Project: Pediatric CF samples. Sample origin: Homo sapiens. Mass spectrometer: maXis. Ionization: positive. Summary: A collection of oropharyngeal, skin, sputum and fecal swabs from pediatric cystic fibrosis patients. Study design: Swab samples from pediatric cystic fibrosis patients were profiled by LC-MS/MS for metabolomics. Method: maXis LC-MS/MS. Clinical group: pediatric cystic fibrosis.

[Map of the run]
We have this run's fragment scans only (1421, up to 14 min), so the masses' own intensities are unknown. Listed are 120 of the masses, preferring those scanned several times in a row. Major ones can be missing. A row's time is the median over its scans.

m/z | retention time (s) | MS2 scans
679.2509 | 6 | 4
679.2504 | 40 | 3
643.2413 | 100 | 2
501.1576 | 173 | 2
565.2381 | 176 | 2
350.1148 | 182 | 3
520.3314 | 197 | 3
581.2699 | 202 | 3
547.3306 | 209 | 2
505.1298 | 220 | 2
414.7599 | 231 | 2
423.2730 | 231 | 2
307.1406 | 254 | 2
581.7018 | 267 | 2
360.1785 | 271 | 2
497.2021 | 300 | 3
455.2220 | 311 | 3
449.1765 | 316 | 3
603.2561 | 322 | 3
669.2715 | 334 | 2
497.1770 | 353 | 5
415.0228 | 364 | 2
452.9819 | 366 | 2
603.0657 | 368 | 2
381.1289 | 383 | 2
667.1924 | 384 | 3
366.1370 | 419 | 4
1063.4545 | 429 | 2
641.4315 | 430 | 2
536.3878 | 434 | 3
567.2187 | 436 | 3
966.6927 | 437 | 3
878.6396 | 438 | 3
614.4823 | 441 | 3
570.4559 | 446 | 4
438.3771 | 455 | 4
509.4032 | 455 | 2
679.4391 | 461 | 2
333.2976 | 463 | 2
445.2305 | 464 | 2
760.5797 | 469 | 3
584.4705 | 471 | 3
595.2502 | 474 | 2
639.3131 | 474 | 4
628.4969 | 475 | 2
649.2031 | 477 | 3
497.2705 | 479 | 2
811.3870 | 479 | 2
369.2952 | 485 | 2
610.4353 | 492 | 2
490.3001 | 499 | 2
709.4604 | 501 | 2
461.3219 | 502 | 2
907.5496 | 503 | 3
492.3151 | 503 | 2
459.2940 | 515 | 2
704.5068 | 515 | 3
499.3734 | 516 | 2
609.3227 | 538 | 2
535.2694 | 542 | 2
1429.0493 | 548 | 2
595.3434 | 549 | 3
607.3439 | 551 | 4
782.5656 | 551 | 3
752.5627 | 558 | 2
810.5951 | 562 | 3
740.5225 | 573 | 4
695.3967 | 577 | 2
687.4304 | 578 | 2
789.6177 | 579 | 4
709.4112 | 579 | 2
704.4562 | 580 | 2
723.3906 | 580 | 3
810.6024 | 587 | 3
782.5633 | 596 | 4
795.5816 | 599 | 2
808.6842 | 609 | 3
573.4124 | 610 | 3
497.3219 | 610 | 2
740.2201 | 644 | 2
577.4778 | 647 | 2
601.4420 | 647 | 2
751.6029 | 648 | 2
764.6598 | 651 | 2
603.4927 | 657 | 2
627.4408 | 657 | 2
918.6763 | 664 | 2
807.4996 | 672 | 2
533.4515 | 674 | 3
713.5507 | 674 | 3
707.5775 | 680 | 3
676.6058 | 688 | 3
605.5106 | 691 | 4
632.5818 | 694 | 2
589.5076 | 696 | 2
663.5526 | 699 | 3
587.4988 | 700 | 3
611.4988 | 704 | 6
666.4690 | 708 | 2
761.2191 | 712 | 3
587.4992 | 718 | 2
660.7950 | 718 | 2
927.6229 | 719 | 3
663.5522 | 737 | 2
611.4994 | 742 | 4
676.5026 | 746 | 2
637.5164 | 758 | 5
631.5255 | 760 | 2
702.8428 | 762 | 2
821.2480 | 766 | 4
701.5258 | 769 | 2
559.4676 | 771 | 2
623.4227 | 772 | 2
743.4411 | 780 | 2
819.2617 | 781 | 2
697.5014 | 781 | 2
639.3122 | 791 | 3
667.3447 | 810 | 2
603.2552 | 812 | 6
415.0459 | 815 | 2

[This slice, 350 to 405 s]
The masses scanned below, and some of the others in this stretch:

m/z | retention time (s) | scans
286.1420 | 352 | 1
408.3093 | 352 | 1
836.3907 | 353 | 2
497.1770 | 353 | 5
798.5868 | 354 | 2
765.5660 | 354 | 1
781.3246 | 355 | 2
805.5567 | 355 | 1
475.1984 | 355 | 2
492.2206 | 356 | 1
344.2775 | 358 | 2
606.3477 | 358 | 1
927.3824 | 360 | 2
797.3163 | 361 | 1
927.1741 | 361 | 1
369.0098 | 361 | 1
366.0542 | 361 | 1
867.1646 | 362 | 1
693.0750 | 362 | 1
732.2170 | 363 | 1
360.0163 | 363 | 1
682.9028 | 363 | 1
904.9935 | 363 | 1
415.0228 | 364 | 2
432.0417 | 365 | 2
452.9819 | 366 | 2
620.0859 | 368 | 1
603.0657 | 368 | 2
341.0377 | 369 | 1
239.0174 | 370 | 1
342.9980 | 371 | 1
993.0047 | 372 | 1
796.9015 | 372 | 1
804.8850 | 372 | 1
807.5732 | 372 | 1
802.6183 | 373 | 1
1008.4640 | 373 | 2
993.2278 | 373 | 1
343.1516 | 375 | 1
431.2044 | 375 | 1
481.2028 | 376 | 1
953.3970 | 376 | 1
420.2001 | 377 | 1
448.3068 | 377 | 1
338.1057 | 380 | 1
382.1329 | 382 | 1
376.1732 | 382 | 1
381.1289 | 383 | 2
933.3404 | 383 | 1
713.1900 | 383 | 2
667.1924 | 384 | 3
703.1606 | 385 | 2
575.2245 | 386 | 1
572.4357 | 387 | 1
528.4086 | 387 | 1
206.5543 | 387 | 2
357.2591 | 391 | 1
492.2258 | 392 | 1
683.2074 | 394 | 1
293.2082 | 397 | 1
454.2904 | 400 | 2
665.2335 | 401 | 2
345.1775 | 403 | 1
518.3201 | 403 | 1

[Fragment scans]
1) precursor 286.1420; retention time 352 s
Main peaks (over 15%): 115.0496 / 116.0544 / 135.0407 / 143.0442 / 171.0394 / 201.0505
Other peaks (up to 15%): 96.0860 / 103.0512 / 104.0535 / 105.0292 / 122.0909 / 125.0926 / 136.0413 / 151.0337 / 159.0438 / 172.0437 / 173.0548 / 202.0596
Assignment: No confident formula. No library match.

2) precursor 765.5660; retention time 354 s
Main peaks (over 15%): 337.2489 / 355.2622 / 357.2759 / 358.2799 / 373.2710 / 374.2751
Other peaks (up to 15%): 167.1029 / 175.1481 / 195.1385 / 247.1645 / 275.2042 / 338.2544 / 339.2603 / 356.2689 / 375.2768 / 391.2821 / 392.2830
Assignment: Ion formula probably C48H77O7+. (p = 0.76).
Peak assignments: 355.2622 = C24H35O2+ | 356.2689 = C24H36O2+• | 357.2759 = C24H37O2+ | 373.2710 = C24H37O3+ | 391.2821 = C24H39O4+

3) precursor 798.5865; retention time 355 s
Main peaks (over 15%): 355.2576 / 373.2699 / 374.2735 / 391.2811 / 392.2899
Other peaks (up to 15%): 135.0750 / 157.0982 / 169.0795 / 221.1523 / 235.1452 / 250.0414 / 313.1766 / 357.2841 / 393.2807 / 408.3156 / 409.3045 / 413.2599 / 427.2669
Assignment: Ion formula C48H80NO8+; adduct and structure open. Another ion of the same compound would help confirm this.

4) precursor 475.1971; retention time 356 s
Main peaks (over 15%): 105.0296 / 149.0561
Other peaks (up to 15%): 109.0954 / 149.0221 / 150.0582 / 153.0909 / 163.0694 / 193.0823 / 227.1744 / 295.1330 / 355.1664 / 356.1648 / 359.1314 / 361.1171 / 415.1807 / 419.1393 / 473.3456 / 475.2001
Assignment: Ion formula probably C26H27N4O5+. A better scan would help confirm this. (p = 0.80).
Peak assignments: 105.0296 = C2H5N2O3+ | 149.0221 = C8H5O3+ | 149.0561 = C4H9N2O4+ | 193.0823 = C6H13N2O5+ | 295.1330 = C19H19O3+ (loss of C7H8N4O2) | 361.1171 = C21H17N2O4+ (loss of C5H10N2O) | 475.2001 = precursor

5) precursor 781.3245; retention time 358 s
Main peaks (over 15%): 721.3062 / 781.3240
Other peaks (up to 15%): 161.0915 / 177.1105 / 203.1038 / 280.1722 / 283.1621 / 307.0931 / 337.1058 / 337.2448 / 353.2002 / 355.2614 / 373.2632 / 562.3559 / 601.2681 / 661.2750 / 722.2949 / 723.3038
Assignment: Ion formula probably C36H54NaO17+. A better scan would help confirm this. (p = 0.81).
Peak assignments: 203.1038 = C11H16NaO2+ | 307.0931 = C17H16NaO4+ | 337.1058 = C20H17O5+ | 721.3062 = C36H49O15+ | 781.3240 = precursor

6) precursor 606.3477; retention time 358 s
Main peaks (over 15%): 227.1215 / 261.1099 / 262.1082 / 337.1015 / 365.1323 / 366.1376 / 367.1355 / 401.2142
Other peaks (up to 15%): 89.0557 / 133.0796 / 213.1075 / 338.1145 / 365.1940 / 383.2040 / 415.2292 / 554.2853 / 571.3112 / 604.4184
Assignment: Ion formula C29H52NO12+; adduct and structure open. A better scan would help confirm this. (p = 0.94).
Peak assignments: 365.1323 = C14H23NO10+• | 383.2040 = C20H31O7+ | 401.2142 = C20H33O8+ | 571.3112 = C29H47O11+ (loss of H2O + NH3)

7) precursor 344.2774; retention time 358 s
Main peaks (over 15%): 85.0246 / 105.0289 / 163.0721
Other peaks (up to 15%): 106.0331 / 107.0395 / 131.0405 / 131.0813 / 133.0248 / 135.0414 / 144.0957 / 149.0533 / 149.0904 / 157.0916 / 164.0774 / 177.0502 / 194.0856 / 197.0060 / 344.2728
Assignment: Ion formula probably C19H38NO4+. A better scan would help confirm this. Much of the strong signal is not assigned to this ion.

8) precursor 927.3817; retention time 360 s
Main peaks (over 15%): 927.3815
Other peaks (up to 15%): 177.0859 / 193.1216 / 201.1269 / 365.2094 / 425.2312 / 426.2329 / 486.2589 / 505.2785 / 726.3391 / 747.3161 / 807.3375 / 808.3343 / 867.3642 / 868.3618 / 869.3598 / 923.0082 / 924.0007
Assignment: Mass differences fit C2H4O2 to 867.3642, C6H12O6 to 747.3161. No confident formula. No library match.

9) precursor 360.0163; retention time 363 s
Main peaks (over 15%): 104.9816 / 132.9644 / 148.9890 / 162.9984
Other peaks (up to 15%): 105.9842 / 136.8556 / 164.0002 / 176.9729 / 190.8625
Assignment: Reads as inorganic or metal-containing ion. (p = 0.65)

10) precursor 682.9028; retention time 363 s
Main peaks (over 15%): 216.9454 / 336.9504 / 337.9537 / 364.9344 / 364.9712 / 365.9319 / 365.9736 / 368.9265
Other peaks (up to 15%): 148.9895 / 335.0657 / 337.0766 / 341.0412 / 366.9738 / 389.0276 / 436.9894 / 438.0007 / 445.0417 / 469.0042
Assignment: Reads as inorganic or metal-containing ion. (p = 0.80)

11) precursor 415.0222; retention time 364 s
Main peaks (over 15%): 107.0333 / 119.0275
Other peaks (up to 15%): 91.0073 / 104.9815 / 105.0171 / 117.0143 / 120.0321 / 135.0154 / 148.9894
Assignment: By mass alone: 107.0333 C3H7O4+, 105.0171 C3H5O4+. No confident formula. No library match.

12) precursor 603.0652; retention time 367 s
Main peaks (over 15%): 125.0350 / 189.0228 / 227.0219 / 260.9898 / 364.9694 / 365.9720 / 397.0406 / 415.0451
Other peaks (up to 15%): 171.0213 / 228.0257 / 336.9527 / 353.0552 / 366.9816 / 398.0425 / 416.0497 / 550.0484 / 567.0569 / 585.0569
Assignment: Mass differences fit H2O to 585.0569. Ranked ion formulas (unconfirmed): C19H22F2N2O16P+, score 0.17. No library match.

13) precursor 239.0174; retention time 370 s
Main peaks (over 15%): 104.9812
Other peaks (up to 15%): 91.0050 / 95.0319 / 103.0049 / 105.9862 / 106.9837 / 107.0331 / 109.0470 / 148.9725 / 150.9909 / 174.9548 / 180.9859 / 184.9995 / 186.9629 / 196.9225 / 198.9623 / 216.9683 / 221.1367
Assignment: Reads as inorganic or metal-containing ion. (p = 0.65)

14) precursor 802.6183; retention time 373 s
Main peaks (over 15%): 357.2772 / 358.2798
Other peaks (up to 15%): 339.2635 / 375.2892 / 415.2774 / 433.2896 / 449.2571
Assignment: Ion formula probably C48H84NO8+. Another ion of the same compound would help confirm this. (p = 0.79).
Peak assignments: 357.2772 = C24H37O2+ | 375.2892 = C24H39O3+

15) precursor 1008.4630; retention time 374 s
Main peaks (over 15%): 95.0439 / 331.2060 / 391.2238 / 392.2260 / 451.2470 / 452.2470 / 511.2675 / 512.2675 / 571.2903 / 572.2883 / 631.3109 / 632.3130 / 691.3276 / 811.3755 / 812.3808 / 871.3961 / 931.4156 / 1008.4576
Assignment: Ion formula probably C46H74NO23+. Another ion of the same compound would help confirm this. (p = 0.66).
Peak assignments: 331.2060 = C24H27O+ | 391.2238 = C26H31O3+ | 451.2470 = C28H35O5+ | 452.2470 = C20H38NO10+ | 511.2675 = C30H39O7+ | 512.2675 = C22H42NO12+ | 571.2903 = C32H43O9+ | 572.2883 = C24H46NO14+ | 631.3109 = C34H47O11+ | 691.3276 = C36H51O13+ | 812.3808 = C43H58NO14+ | 931.4156 = C44H67O21+ (loss of C2H7NO2) | 1008.4576 = precursor

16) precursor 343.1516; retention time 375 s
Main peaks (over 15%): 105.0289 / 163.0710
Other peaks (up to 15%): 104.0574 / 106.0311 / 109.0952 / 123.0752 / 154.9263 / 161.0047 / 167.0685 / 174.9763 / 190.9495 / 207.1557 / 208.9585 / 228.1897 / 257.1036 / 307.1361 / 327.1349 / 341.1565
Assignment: Ion formula probably C20H23O5+. Much of the strong signal is not assigned to this ion.

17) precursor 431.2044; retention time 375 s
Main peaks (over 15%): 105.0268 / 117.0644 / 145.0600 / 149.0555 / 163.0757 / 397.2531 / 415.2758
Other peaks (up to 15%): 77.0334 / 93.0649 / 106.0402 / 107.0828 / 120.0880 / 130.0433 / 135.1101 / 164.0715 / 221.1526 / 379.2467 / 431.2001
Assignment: Ion formula probably C24H31O7+. A better scan would help confirm this. Much of the strong signal is not assigned to this ion.

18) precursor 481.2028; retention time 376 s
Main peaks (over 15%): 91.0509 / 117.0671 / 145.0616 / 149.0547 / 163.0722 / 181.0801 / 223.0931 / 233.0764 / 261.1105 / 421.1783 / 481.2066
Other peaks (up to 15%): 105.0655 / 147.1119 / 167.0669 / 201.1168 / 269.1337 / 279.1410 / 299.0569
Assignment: By mass alone: 147.1119 C6H15N2O2+, 105.0655 C3H9N2O2+. No confident formula. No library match.

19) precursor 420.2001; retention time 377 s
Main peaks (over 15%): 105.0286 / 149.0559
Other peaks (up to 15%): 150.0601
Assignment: Ion formula probably C20H31NNaO7+. Another ion of the same compound would help confirm this. (p = 0.54).
Peak assignments: 149.0559 = C7H10NaO2+

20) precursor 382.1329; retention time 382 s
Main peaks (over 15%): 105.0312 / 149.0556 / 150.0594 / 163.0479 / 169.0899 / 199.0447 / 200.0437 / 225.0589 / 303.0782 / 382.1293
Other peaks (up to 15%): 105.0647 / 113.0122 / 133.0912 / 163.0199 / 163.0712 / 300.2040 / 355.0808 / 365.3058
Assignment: Ion formula probably C20H22NaO6+. What was isolated is the M+1 isotope of that ion.

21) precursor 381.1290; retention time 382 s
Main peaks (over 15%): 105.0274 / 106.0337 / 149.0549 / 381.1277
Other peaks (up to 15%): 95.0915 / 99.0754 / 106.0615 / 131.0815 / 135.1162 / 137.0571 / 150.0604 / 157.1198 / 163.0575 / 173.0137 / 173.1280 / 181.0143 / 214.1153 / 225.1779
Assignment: Ion formula probably C20H22NaO6+. A better scan would help confirm this. Much of the strong signal is not assigned to this ion.

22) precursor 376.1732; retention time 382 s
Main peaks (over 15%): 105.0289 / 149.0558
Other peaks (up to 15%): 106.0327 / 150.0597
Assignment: Ion formula C20H26NO6+; adduct and structure open. Another ion of the same compound would help confirm this. Much of the strong signal is not assigned to this ion.

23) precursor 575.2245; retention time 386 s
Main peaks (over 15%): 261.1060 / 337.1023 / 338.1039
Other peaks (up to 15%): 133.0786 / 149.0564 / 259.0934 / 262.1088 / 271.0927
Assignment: Ion formula probably C31H36NaO9+. (p = 0.60).
Peak assignments: 149.0564 = C7H10NaO2+ | 337.1023 = C18H18NaO5+

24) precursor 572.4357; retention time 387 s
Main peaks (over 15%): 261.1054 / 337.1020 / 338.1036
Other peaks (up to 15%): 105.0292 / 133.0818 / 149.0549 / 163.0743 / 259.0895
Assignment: Ion formula probably C28H62NO10+. The call may need more than this one scan. Much of the strong signal is not assigned to this ion.

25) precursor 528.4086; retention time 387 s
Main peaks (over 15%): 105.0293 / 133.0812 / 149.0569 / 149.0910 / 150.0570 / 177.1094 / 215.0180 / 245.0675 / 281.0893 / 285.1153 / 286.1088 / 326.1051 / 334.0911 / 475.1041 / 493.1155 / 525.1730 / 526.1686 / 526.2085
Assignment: By mass alone: 149.0910 C5H13N2O3+. No confident formula. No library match.

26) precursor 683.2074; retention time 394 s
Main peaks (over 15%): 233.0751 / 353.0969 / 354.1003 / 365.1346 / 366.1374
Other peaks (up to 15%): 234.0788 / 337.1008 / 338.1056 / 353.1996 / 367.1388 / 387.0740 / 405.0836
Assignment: C36H36NaO12+; most likely C18H18O6 as [2M+Na]+. No structure assigned. Another ion of the same compound would help confirm this. (p = 0.80).
Peak assignments: 365.1346 = C20H22NaO5+

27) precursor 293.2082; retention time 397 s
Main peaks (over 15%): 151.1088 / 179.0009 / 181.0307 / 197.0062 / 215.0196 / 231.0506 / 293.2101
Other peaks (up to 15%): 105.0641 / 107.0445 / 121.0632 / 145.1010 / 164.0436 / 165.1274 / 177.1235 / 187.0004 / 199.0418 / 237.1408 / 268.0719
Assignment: No confident formula. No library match.

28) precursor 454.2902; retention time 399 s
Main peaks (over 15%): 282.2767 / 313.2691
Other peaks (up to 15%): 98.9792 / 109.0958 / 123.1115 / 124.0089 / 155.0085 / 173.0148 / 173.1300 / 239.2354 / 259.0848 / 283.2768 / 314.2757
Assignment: Ion formula C21H45NO7P+; adduct and structure open. A better scan would help confirm this.

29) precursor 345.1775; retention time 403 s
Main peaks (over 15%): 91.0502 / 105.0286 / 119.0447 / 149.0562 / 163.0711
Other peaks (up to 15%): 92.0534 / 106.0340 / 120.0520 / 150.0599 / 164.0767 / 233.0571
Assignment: Ion formula probably C19H25N2O4+. (p = 0.74).
Peak assignments: 91.0502 = C2H7N2O2+ | 105.0286 = C2H5N2O3+ | 119.0447 = C3H7N2O3+ | 149.0562 = C4H9N2O4+ (loss of C15H16) | 163.0711 = C5H11N2O4+ (loss of C14H14)

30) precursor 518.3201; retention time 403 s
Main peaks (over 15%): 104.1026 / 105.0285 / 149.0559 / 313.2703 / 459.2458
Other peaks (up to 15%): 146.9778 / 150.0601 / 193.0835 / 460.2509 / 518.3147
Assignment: Likely the lipid LPC 16:0 (C24H50NO7P, [M+Na]+). A better scan would help confirm this. (p = 0.90).
Peak assignments: 459.2458 = C21H41NaO7P+ (loss of C3H9N) | 518.3147 = precursor

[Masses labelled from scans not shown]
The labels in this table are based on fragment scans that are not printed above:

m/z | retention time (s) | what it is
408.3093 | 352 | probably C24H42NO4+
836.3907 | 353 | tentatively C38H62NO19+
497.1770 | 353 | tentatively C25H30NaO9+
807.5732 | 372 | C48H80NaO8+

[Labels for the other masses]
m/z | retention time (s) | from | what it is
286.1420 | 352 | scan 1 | no label
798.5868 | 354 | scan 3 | probably C48H80NO8+
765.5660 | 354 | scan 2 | tentatively C48H77O7+
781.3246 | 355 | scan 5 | tentatively C36H54NaO17+
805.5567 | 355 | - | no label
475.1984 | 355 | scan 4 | tentatively C26H27N4O5+
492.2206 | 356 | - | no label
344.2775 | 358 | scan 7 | tentatively C19H38NO4+ (the spectrum may be mixed)
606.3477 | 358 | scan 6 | probably C29H52NO12+
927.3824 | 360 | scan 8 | no label
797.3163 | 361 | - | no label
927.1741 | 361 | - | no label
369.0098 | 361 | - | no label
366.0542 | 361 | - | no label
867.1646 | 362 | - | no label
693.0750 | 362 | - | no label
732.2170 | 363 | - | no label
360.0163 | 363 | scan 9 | probably an inorganic or metal-containing ion
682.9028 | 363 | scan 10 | probably an inorganic or metal-containing ion
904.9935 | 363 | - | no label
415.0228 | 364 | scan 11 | no label
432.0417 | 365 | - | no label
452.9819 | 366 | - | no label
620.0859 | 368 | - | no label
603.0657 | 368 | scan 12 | no label
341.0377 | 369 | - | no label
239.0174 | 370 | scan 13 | probably an inorganic or metal-containing ion
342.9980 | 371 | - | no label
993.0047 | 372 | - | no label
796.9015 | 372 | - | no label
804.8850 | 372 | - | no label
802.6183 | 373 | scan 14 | tentatively C48H84NO8+
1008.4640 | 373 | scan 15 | tentatively C46H74NO23+
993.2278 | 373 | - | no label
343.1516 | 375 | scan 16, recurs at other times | tentatively C20H23O5+ (the spectrum may be mixed) (perhaps background, or a peak's tail)
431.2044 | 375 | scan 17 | tentatively C24H31O7+ (the spectrum may be mixed)
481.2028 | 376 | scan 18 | no label
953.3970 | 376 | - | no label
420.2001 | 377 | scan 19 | tentatively C20H31NNaO7+
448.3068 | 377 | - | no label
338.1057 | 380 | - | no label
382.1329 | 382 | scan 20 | perhaps an isotope peak of C20H22NaO6+
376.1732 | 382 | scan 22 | probably C20H26NO6+ (the spectrum may be mixed)
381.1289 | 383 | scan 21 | tentatively C20H22NaO6+ (the spectrum may be mixed)
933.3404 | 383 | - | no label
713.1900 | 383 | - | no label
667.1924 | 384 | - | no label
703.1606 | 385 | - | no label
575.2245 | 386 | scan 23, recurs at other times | tentatively C31H36NaO9+ (perhaps background, or a peak's tail)
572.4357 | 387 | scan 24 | tentatively C28H62NO10+ (the spectrum may be mixed)
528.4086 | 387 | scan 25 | no label
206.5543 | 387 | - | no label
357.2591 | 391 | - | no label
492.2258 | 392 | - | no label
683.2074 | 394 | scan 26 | probably C18H18O6 [2M+Na]+
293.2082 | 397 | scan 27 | no label
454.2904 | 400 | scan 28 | probably C21H45NO7P+
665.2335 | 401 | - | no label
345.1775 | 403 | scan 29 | tentatively C19H25N2O4+
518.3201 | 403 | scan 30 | likely LPC 16:0, C24H50NO7P [M+Na]+